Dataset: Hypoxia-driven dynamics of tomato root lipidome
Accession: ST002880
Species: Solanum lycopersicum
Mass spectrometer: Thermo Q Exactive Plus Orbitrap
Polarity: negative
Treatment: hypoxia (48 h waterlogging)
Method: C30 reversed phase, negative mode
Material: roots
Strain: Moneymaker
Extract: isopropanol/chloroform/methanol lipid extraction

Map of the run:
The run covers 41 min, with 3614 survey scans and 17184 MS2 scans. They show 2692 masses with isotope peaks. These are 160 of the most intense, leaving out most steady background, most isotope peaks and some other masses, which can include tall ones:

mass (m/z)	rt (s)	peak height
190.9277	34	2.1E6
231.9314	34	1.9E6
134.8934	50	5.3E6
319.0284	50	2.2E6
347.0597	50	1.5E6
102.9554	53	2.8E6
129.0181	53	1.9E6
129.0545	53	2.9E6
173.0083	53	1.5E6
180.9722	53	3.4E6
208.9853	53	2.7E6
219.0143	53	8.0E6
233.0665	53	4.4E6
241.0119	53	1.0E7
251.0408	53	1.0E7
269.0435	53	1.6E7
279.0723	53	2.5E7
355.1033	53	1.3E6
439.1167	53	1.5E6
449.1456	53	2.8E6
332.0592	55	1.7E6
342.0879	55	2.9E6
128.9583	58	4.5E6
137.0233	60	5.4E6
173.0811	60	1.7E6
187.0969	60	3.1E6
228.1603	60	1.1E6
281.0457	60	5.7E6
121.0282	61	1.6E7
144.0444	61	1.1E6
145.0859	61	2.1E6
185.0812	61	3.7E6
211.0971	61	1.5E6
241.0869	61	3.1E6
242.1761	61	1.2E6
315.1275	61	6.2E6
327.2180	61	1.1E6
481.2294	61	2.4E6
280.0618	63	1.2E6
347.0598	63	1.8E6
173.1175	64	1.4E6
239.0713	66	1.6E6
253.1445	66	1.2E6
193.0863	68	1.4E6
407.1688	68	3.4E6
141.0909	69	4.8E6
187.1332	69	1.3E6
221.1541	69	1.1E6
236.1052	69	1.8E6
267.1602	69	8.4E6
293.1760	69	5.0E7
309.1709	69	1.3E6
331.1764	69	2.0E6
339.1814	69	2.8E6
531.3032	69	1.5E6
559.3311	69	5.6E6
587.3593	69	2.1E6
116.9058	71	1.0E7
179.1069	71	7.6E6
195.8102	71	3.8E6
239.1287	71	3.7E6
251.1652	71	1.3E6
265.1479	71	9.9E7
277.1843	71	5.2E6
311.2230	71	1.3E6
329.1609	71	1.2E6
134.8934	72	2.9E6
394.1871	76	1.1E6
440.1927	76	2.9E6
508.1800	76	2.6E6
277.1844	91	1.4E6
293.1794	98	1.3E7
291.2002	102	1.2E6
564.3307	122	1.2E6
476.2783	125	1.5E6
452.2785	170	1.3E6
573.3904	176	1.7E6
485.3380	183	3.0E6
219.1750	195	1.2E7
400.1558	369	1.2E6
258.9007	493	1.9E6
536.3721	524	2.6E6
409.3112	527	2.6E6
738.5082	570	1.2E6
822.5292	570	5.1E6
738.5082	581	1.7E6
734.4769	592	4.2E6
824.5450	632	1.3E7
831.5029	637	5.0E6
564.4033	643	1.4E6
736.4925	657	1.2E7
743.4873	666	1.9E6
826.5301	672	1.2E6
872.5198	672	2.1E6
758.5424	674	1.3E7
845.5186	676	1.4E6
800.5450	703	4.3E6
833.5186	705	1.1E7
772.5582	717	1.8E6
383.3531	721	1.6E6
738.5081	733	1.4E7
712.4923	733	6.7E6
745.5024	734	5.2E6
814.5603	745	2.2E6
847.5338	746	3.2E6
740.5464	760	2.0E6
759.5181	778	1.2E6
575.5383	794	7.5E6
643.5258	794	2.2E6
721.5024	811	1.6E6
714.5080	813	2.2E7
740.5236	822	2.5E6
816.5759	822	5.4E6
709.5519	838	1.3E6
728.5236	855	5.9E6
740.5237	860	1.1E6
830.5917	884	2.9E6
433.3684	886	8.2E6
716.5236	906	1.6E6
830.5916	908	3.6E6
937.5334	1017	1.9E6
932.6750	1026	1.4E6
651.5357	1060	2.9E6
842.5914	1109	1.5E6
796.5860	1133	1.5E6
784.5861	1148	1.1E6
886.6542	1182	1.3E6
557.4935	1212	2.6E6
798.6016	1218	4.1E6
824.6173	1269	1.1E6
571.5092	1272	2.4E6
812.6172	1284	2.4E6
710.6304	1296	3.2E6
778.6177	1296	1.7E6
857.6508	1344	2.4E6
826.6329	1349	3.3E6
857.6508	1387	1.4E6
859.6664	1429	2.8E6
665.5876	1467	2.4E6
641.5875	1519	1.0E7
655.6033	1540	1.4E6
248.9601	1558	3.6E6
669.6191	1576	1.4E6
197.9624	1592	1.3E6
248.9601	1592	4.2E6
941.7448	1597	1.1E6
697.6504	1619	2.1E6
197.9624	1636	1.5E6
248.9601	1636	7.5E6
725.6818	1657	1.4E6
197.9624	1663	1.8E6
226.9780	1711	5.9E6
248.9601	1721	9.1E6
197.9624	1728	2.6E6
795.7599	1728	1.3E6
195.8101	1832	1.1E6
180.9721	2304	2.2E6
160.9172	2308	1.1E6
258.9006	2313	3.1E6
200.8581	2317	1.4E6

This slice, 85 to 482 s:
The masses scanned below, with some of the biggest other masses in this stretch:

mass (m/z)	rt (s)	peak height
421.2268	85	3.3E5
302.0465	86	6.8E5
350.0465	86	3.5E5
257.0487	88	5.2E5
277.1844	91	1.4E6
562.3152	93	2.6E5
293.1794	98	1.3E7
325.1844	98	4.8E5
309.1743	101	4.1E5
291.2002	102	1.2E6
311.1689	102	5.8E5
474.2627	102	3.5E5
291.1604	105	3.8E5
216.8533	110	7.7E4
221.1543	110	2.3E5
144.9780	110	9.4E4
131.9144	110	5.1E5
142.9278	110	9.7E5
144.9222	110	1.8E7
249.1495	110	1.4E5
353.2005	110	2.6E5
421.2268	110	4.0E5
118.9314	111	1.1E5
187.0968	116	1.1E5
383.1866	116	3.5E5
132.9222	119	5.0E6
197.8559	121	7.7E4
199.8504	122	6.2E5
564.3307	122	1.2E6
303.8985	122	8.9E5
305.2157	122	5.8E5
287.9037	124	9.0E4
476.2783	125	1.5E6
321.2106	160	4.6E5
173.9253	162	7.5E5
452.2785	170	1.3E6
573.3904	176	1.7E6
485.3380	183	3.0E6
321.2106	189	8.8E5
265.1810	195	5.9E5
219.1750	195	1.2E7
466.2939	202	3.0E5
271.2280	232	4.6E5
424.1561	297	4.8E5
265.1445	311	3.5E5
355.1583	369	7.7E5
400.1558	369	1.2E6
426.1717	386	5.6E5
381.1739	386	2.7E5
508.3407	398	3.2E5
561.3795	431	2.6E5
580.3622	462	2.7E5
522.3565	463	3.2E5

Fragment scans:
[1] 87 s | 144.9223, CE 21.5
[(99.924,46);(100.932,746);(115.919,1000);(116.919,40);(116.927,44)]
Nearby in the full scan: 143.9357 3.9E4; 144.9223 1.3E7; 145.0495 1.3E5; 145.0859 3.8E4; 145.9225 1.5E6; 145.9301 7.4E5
Reads as inorganic or metal-containing ion.

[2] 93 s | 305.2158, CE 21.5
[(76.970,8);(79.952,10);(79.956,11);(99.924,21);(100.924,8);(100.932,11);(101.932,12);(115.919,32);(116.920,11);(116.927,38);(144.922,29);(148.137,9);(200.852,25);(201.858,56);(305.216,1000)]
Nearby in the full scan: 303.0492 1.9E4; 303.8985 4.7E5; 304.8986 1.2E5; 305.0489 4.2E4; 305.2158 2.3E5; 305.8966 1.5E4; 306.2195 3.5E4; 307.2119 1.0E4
Best ion formula, uncertain: C16H33O3S-.

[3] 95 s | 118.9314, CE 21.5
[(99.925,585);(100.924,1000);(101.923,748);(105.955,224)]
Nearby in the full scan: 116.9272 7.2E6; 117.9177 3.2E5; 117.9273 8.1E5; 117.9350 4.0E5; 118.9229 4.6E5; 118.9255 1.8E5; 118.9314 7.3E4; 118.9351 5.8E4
Reads as inorganic or metal-containing ion. The spectrum may be mixed.

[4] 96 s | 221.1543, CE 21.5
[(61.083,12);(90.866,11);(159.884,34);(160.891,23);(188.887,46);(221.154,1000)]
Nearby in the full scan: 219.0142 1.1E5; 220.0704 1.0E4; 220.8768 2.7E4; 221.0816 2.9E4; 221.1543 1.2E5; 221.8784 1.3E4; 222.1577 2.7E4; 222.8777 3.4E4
Reads as inorganic or metal-containing ion. This scan alone may not settle the call.

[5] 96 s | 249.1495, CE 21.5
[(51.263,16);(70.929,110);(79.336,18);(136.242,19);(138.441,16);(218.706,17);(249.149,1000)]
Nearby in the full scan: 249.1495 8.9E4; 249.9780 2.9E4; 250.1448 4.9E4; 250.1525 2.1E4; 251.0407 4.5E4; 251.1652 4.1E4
Best ion formula, uncertain: C15H21O3-. This scan alone may not settle the call.

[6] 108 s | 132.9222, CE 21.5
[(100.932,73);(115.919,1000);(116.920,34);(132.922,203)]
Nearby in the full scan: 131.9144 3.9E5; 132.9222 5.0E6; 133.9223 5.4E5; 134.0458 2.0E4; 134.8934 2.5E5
Reads as inorganic or metal-containing ion. This scan alone may not settle the call.

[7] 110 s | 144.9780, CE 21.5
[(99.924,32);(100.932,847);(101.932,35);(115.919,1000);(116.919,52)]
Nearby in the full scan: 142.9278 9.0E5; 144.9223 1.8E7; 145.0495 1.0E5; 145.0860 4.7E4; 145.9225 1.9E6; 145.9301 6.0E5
Reads as inorganic or metal-containing ion. The spectrum may be mixed.

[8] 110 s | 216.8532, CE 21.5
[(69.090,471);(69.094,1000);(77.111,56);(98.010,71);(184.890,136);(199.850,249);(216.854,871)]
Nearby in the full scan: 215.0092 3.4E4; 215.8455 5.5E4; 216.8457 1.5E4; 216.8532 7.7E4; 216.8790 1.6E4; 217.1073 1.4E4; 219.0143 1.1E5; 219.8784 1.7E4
Reads as inorganic or metal-containing ion. This scan alone may not settle the call.

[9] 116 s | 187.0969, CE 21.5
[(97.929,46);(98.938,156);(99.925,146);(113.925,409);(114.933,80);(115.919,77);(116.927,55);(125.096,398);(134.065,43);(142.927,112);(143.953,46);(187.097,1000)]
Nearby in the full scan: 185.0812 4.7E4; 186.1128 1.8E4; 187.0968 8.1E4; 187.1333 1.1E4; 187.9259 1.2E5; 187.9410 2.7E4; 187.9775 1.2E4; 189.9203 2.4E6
Best ion formula, uncertain: C9H15O4-. This scan alone may not settle the call. Some main peaks are unassigned, so the spectrum may be mixed.

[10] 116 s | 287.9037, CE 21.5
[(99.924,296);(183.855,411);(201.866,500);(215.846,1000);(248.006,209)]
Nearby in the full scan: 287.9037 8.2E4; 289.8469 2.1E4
Reads as inorganic or metal-containing ion.

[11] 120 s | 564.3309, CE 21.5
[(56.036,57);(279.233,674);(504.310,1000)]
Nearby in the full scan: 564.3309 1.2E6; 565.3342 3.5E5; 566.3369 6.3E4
Level 3: LPC 18:2 | C26H50NO7P | [M+HCOO]-.
Annotated peaks:
504.310: C25H47NO7P- (C2H4O2 lost)
279.233: C18H31O2-

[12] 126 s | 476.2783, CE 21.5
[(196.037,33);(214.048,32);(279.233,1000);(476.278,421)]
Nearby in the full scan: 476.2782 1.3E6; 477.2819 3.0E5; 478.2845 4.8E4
[M-H]- of LPE 18:2, C23H44NO7P (rule-based lipid annotation). The chain is known only by its carbons and double bonds.
Annotated peaks:
476.278: C23H43NO7P- precursor
279.233: C18H31O2-

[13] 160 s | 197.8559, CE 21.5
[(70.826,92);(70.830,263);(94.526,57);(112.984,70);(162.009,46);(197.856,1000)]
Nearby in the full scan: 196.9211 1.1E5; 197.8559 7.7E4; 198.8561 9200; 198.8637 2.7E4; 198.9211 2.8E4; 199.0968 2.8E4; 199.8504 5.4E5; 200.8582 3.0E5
Reads as inorganic or metal-containing ion. This scan alone may not settle the call.

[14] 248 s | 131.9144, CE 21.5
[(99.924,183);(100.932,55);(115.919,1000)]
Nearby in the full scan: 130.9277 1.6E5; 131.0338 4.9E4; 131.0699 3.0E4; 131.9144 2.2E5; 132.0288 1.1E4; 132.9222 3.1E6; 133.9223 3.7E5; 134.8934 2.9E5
Reads as inorganic or metal-containing ion. This scan alone may not settle the call.

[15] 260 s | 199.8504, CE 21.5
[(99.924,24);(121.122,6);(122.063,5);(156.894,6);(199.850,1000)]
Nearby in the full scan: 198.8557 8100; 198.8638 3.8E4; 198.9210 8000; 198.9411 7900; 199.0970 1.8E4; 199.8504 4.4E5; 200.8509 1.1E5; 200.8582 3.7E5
Reads as inorganic or metal-containing ion.

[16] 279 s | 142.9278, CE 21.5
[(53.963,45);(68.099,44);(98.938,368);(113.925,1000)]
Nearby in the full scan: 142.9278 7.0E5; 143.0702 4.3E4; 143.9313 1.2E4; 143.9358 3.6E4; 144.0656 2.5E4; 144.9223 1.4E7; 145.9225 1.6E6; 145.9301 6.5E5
Reads as inorganic or metal-containing ion.

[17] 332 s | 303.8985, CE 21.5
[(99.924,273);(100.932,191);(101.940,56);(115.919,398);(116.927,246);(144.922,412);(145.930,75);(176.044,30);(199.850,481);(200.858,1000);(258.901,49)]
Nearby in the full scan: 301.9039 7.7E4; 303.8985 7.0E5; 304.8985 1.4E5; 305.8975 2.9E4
Reads as inorganic or metal-containing ion.

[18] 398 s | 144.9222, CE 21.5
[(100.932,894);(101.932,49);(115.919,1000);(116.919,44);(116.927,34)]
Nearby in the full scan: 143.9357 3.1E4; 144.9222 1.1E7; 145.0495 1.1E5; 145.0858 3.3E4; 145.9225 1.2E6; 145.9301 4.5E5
Reads as inorganic or metal-containing ion.

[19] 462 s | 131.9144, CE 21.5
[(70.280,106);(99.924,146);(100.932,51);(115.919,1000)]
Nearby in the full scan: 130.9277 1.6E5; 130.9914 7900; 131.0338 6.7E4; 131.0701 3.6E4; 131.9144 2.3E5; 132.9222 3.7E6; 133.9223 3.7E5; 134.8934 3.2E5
Reads as inorganic or metal-containing ion. This scan alone may not settle the call.

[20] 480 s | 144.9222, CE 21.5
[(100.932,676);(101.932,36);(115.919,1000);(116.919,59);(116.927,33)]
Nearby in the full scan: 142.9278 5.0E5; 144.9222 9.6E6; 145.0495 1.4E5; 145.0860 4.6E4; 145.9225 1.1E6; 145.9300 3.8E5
Reads as inorganic or metal-containing ion.

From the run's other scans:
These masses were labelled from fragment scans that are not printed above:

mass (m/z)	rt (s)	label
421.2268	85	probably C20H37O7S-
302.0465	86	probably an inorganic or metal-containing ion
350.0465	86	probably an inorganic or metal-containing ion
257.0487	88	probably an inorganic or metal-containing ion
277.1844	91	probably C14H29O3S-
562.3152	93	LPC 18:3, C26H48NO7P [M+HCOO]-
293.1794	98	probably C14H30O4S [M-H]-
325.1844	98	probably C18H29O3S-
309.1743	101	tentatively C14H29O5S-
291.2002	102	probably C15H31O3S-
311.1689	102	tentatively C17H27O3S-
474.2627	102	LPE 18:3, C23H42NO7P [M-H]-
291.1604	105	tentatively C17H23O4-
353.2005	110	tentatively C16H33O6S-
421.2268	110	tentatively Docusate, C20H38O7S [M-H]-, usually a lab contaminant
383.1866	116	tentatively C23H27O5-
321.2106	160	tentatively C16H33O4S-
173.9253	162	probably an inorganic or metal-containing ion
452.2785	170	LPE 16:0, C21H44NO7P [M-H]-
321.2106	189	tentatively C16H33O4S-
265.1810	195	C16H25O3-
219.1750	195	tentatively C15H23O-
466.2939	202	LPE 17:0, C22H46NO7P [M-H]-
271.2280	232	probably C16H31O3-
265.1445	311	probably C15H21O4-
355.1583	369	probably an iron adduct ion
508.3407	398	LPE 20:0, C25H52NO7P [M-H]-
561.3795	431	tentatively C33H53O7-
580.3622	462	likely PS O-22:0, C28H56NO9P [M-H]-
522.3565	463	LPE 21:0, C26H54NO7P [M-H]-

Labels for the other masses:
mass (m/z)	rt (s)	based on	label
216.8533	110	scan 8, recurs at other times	probably an inorganic or metal-containing ion (perhaps background, or a peak's tail)
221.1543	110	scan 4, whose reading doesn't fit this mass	unknown
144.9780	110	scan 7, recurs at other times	probably an inorganic or metal-containing ion (perhaps background, or a peak's tail)
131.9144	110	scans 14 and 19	probably an inorganic or metal-containing ion
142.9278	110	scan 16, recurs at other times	probably an inorganic or metal-containing ion (perhaps background, or a peak's tail)
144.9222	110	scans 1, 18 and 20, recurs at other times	probably an inorganic or metal-containing ion (perhaps background, or a peak's tail)
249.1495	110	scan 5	tentatively C15H21O3-
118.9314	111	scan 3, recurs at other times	probably an inorganic or metal-containing ion (perhaps background, or a peak's tail)
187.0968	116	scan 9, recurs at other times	tentatively C9H15O4- (the spectrum may be mixed) (perhaps background, or a peak's tail)
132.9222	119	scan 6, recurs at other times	probably an inorganic or metal-containing ion (perhaps background, or a peak's tail)
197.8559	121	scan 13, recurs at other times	probably an inorganic or metal-containing ion (perhaps background, or a peak's tail)
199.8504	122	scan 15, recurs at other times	probably an inorganic or metal-containing ion (perhaps background, or a peak's tail)
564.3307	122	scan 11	LPC 18:2, C26H50NO7P [M+HCOO]-
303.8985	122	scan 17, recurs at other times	probably an inorganic or metal-containing ion (perhaps background, or a peak's tail)
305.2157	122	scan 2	tentatively C16H33O3S-
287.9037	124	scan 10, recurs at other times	probably an inorganic or metal-containing ion (perhaps background, or a peak's tail)
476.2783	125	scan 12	LPE 18:2, C23H44NO7P [M-H]-
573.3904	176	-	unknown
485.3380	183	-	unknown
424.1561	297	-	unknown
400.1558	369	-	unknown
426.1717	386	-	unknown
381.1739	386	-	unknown